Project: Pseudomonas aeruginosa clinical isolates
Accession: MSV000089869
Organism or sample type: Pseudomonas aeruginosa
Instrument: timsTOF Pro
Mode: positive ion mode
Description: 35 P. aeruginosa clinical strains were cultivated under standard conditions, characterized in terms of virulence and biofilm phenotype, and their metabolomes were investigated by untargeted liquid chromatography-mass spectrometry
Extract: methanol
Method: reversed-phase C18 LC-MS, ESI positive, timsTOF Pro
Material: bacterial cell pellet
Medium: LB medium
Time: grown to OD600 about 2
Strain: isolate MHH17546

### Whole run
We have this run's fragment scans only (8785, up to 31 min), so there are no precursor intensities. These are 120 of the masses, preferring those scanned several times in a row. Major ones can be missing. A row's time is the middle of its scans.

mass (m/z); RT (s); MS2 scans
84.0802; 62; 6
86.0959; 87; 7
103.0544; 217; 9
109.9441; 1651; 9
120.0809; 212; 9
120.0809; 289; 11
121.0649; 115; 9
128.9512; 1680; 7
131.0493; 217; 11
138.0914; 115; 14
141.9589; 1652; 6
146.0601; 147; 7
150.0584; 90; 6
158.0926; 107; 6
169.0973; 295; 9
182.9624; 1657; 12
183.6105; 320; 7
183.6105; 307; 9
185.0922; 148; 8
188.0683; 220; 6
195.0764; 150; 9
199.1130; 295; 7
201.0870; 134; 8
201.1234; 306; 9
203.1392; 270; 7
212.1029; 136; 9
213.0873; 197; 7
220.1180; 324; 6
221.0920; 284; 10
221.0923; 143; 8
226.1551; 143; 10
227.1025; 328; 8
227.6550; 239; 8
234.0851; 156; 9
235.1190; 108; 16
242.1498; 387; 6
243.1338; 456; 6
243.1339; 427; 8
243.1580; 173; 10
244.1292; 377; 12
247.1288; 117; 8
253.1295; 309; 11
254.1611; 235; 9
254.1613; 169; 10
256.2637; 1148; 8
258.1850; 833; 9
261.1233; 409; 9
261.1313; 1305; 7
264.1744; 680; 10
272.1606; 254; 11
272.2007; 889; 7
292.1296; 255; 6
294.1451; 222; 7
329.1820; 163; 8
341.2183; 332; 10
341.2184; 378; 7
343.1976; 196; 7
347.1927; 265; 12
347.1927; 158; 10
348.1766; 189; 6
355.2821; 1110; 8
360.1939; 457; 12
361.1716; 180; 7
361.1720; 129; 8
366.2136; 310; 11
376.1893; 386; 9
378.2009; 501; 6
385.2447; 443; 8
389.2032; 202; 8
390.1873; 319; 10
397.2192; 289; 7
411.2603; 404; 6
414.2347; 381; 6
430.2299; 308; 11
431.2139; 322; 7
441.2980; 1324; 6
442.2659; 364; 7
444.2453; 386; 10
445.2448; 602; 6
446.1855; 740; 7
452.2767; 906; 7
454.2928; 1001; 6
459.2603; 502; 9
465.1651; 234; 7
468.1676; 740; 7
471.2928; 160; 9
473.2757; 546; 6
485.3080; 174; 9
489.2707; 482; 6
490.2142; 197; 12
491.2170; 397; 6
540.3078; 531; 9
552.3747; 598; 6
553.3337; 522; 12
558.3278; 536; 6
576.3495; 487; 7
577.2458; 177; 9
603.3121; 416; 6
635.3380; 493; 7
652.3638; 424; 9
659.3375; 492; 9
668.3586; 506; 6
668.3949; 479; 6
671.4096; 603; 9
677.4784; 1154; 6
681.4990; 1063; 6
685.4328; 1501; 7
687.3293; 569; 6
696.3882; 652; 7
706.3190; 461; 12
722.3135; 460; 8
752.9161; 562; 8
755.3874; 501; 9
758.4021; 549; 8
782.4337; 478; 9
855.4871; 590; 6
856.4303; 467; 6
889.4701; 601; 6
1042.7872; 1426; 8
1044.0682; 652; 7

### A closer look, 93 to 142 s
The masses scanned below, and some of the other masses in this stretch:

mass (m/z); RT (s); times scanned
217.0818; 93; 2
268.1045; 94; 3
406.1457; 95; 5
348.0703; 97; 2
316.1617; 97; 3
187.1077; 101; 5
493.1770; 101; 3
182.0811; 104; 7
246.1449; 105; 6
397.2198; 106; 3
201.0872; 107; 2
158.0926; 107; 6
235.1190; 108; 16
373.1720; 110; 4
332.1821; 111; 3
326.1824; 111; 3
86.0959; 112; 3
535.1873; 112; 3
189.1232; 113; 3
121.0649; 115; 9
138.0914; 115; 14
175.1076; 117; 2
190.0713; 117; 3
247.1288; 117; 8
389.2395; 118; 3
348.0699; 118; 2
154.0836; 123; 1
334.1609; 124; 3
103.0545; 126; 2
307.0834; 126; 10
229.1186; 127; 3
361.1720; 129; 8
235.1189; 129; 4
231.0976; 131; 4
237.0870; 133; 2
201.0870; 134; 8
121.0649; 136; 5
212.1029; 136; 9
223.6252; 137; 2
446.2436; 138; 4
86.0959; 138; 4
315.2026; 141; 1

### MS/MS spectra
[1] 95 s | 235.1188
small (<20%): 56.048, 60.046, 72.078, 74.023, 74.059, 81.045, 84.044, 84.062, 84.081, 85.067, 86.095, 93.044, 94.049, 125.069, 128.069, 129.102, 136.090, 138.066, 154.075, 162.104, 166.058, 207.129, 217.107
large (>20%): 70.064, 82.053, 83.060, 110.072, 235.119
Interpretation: [M+H]+ of C11H14N4O2; a weak lead is Cyclo(his-pro), O=C1C(Cc2cnc[nH]2)N=C(O)C2CCCN12 or something close to it. Estimated probability 0.64. Likely class: Carboxylic acids and derivatives.
Candidates for C11H14N4O2 [M+H]+, with the chance of each: Cyclo(his-pro), O=C1C(Cc2cnc[nH]2)N=C(O)C2CCCN12 49%; something else 51%

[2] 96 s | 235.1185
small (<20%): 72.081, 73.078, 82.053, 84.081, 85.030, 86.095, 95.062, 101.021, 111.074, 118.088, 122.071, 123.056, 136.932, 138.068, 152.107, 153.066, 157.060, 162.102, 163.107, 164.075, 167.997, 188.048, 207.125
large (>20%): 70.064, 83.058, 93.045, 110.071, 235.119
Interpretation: Tentatively Cyclo(his-pro), O=C1C(Cc2cnc[nH]2)N=C(O)C2CCCN12 (C11H14N4O2, [M+H]+). Estimated probability 0.58. Likely class: Carboxylic acids and derivatives.
Candidates for C11H14N4O2 [M+H]+, with the chance of each: Cyclo(his-pro), O=C1C(Cc2cnc[nH]2)N=C(O)C2CCCN12 58%; something else 42%

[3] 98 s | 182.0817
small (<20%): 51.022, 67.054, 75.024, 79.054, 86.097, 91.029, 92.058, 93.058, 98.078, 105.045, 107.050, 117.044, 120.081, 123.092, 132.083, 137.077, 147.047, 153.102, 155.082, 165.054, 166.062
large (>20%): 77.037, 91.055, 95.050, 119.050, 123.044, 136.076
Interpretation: Neutral losses: CH2O2 to 136.076, C2H5NO2 to 107.050. Fragments with one fitting formula: 136.076 C8H10NO+, 123.044 C7H7O2+, 105.045 C6H5N2+, 95.050 C6H7O+, 79.054 C6H7+. Commonly read as 136.076 (tyrosine immonium), though other structures fit.

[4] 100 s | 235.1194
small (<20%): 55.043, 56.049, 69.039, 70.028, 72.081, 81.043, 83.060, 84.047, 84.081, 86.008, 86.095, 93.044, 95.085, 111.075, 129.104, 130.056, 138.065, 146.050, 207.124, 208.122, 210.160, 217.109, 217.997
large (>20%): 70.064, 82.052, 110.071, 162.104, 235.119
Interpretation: Neutral losses: H2O to 217.109, CO to 207.124. [M+H]+ of C11H14N4O2, probably Cyclo(his-pro), O=C1C(Cc2cnc[nH]2)N=C(O)C2CCCN12. Estimated probability 0.81. Likely class: Carboxylic acids and derivatives.
Candidates for C11H14N4O2 [M+H]+, with the chance of each: Cyclo(his-pro), O=C1C(Cc2cnc[nH]2)N=C(O)C2CCCN12 81%; something else 19%

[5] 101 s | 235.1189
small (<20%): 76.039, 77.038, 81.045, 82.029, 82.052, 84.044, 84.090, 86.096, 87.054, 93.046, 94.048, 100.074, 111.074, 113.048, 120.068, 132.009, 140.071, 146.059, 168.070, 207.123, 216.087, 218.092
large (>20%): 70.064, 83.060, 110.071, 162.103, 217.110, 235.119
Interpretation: Neutral losses: CO to 207.123. [M+H]+ of C11H14N4O2, probably Cyclo(his-pro), O=C1C(Cc2cnc[nH]2)N=C(O)C2CCCN12. Estimated probability 0.77. Likely class: Carboxylic acids and derivatives.
Candidates for C11H14N4O2 [M+H]+, with the chance of each: Cyclo(his-pro), O=C1C(Cc2cnc[nH]2)N=C(O)C2CCCN12 77%; something else 23%

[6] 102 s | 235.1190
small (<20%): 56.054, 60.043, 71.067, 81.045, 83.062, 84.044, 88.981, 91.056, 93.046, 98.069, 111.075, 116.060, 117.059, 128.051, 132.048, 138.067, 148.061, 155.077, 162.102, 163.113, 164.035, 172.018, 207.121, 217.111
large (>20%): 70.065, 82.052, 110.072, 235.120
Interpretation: [M+H]+ of C11H14N4O2, probably Cyclo(his-pro), O=C1C(Cc2cnc[nH]2)N=C(O)C2CCCN12. Estimated probability 0.86. Likely class: Carboxylic acids and derivatives. A better scan would help confirm this.
Candidates for C11H14N4O2 [M+H]+, with the chance of each: Cyclo(his-pro), O=C1C(Cc2cnc[nH]2)N=C(O)C2CCCN12 86%; something else 14%

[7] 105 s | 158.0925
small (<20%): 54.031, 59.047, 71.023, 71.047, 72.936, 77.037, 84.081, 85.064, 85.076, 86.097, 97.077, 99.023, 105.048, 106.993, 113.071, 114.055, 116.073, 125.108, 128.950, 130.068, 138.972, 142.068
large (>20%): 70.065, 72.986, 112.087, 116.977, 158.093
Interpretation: Neutral losses: CH3NO to 113.071, CH2O2 to 112.087. C6H12N3O2+; most likely C6H11N3O2 as [M+H]+. No structure assigned. Estimated probability 0.83. Likely class: Carboxylic acids and derivatives.
Candidates for C6H11N3O2 [M+H]+, with the chance of each: 2-amino-5-(cyanoamino)pentanoic acid, N#CNCCCC(N)C(=O)O 19%; NC1=NCCCC(C(=O)O)N1 4%; something else 77%

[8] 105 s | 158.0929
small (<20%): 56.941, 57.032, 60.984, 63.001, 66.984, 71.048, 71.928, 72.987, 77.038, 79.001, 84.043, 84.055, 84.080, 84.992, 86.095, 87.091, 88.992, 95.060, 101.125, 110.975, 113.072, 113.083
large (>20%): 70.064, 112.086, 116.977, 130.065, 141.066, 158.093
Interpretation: Neutral losses: NH3 to 141.066. C6H12N3O2+; most likely C6H11N3O2 as [M+H]+. No structure assigned. A better scan would help confirm this. Estimated probability 0.73.

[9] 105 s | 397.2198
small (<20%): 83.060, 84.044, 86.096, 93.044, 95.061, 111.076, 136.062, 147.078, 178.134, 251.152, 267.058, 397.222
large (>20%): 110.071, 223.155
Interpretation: [M+H]+ of C17H28N6O5; a weak lead is CCC(C)C(NC(=O)C(N)Cc1cnc[nH]1)C(=O)NC(CCC(N)=O)C(=O)O or something close to it. Estimated probability 0.52. Likely class: Polypeptides.
Candidates for C17H28N6O5 [M+H]+, with the chance of each: CCC(C)C(NC(=O)C(N)Cc1cnc[nH]1)C(=O)NC(CCC(N)=O)C(=O)O 18%; CC(C)CC(NC(=O)C(N)Cc1cnc[nH]1)C(=O)NC(CCC(N)=O)C(=O)O 10%; something else 72%

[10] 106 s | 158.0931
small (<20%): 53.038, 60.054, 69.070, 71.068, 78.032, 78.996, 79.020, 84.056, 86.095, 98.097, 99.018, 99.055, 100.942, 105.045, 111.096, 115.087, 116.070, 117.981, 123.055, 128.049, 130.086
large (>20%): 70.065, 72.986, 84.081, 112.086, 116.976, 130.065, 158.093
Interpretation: Neutral losses: H2O + NH3 to 123.055, HNCO to 115.087, CH2O2 to 112.086. C6H12N3O2+; most likely C6H11N3O2 as [M+H]+. No structure assigned. Estimated probability 0.80. Likely class: Carboxylic acids and derivatives. A better scan would help confirm this.
Candidates for C6H11N3O2 [M+H]+, with the chance of each: 2-amino-5-(cyanoamino)pentanoic acid, N#CNCCCC(N)C(=O)O 17%; NC1=NCCCC(C(=O)O)N1 4%; something else 79%

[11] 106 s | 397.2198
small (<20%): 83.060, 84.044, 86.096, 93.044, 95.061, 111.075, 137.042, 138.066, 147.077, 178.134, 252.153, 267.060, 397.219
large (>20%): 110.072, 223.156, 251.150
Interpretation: [M+H]+ of C17H28N6O5; a weak lead is CCC(C)C(NC(=O)C(N)Cc1cnc[nH]1)C(=O)NC(CCC(N)=O)C(=O)O or something close to it. Estimated probability 0.52. Likely class: Polypeptides.
Candidates for C17H28N6O5 [M+H]+, with the chance of each: CCC(C)C(NC(=O)C(N)Cc1cnc[nH]1)C(=O)NC(CCC(N)=O)C(=O)O 18%; CC(C)CC(NC(=O)C(N)Cc1cnc[nH]1)C(=O)NC(CCC(N)=O)C(=O)O 10%; something else 72%

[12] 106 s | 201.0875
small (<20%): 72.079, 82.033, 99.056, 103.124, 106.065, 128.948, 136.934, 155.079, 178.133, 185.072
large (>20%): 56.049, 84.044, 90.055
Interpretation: C8H13N2O4+; most likely C8H12N2O4 as [M+H]+. No structure assigned. Estimated probability 0.73. Likely class: Carboxylic acids and derivatives. A better scan would help confirm this.

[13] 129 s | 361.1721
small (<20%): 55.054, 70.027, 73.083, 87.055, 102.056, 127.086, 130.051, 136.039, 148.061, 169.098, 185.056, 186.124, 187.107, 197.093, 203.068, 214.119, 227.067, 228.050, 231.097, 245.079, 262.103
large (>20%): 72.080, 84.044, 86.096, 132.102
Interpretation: [M+H]+ of C14H24N4O7; a weak lead is Val-Asn-Glu, CC(C)C(N)C(=O)NC(CC(N)=O)C(=O)NC(CCC(=O)O)C(=O)O or something close to it. Estimated probability 0.52.
Candidates for C14H24N4O7 [M+H]+, with the chance of each: Val-Asn-Glu, CC(C)C(N)C(=O)NC(CC(N)=O)C(=O)NC(CCC(=O)O)C(=O)O 42%; something else 58%

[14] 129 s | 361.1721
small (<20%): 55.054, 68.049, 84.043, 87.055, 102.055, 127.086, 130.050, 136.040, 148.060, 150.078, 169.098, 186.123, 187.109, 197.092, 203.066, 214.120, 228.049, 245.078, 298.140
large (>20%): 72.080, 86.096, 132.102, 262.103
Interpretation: [M+H]+ of C14H24N4O7; a weak lead is Val-Asn-Glu, CC(C)C(N)C(=O)NC(CC(N)=O)C(=O)NC(CCC(=O)O)C(=O)O or something close to it. Estimated probability 0.52.
Candidates for C14H24N4O7 [M+H]+, with the chance of each: Val-Asn-Glu, CC(C)C(N)C(=O)NC(CC(N)=O)C(=O)NC(CCC(=O)O)C(=O)O 42%; something else 58%

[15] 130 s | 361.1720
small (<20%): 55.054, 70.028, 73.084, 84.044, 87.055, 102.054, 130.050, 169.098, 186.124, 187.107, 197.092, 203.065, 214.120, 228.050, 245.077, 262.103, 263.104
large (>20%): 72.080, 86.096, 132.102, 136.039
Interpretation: [M+H]+ of C14H24N4O7; a weak lead is Val-Asn-Glu, CC(C)C(N)C(=O)NC(CC(N)=O)C(=O)NC(CCC(=O)O)C(=O)O or something close to it. Estimated probability 0.52.
Candidates for C14H24N4O7 [M+H]+, with the chance of each: Val-Asn-Glu, CC(C)C(N)C(=O)NC(CC(N)=O)C(=O)NC(CCC(=O)O)C(=O)O 42%; something else 58%

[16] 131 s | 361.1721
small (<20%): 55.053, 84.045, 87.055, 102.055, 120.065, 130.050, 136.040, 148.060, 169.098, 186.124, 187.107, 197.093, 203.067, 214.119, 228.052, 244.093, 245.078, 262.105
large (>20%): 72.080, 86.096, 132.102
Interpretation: [M+H]+ of C14H24N4O7; a weak lead is Val-Asn-Glu, CC(C)C(N)C(=O)NC(CC(N)=O)C(=O)NC(CCC(=O)O)C(=O)O or something close to it. Estimated probability 0.52.
Candidates for C14H24N4O7 [M+H]+, with the chance of each: Val-Asn-Glu, CC(C)C(N)C(=O)NC(CC(N)=O)C(=O)NC(CCC(=O)O)C(=O)O 42%; something else 58%

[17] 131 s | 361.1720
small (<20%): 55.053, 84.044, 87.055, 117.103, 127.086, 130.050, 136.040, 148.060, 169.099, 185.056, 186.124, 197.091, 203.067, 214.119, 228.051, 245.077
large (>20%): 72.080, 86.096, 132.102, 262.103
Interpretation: [M+H]+ of C14H24N4O7; a weak lead is Val-Asn-Glu, CC(C)C(N)C(=O)NC(CC(N)=O)C(=O)NC(CCC(=O)O)C(=O)O or something close to it. Estimated probability 0.52.
Candidates for C14H24N4O7 [M+H]+, with the chance of each: Val-Asn-Glu, CC(C)C(N)C(=O)NC(CC(N)=O)C(=O)NC(CCC(=O)O)C(=O)O 42%; something else 58%

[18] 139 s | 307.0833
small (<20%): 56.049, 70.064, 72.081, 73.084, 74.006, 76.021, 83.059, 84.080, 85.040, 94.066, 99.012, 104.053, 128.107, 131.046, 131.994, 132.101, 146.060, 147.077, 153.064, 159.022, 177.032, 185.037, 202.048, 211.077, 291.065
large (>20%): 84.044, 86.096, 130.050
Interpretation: Fragments with one fitting formula: 86.096 C5H12N+, 85.040 C3H5N2O+, 72.081 C4H10N+, 56.049 C3H6N+. Commonly read as 86.096 (leucine or isoleucine immonium), though other structures fit.

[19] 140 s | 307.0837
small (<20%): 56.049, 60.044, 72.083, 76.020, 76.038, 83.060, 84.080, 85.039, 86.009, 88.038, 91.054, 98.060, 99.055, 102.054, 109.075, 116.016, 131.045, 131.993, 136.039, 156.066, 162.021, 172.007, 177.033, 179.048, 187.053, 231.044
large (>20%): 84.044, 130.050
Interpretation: Fragments with one fitting formula: 109.075 C6H9N2+, 99.055 C4H7N2O+, 91.054 C7H7+, 84.044 C4H6NO+, 56.049 C3H6N+. Commonly read as 84.044 (glutamate or glutamine fragment), though other structures fit.

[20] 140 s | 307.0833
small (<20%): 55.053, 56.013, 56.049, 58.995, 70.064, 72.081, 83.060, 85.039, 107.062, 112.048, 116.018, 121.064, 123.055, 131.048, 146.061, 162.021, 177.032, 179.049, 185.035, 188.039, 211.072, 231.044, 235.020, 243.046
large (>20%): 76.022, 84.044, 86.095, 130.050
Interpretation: Fragments with one fitting formula: 123.055 C6H7N2O+, 84.044 C4H6NO+, 72.081 C4H10N+, 56.049 C3H6N+, 56.013 C2H2NO+. Commonly read as 84.044 (glutamate or glutamine fragment), though other structures fit.

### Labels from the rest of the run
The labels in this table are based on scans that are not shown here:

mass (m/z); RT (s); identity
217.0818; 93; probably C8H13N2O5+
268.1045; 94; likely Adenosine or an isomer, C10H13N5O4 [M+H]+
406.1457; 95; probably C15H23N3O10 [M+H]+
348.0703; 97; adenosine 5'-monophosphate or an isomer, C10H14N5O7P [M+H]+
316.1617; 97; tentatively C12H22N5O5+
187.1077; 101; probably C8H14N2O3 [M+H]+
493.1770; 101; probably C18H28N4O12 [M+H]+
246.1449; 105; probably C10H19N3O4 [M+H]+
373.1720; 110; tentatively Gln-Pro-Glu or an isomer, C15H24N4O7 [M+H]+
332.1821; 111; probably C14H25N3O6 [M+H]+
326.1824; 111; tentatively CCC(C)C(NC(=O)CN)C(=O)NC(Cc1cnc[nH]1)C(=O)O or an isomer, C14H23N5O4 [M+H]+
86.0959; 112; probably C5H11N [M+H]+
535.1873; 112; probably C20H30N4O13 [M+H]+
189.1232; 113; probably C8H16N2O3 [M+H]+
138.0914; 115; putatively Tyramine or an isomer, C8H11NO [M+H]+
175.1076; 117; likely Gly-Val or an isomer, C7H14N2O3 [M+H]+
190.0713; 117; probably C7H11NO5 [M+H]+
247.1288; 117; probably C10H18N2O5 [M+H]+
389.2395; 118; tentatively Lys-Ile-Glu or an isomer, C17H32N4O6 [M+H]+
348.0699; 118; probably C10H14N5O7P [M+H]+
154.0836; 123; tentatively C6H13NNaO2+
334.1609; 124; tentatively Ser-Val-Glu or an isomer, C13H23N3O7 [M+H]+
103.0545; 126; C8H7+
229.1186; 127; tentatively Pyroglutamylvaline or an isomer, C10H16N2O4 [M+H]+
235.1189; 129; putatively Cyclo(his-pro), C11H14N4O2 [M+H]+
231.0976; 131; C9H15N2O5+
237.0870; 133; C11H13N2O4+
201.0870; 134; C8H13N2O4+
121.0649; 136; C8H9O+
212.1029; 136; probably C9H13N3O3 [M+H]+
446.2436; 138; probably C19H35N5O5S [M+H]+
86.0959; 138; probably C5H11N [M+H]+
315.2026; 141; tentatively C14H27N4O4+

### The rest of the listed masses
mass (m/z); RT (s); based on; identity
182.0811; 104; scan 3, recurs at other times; unassigned (perhaps background, or a peak's tail)
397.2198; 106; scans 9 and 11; tentatively CCC(C)C(NC(=O)C(N)Cc1cnc[nH]1)C(=O)NC(CCC(N)=O)C(=O)O or an isomer, C17H28N6O5 [M+H]+
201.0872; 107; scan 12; probably C8H12N2O4 [M+H]+
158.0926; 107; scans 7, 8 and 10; probably C6H11N3O2 [M+H]+
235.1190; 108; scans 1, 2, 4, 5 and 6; likely Cyclo(his-pro), C11H14N4O2 [M+H]+
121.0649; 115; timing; probably [M+H-NH3]+ of the molecule that gives 138.0914 (putatively Tyramine or an isomer)
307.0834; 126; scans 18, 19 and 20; unassigned
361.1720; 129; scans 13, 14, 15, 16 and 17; tentatively Val-Asn-Glu or an isomer, C14H24N4O7 [M+H]+
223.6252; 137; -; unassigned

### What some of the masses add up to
- At 115 s, 2 masses probably come from one molecule, putatively Tyramine or an isomer (C8H11NO): 138.0914 [M+H]+ and 121.0649 [M+H-NH3]+.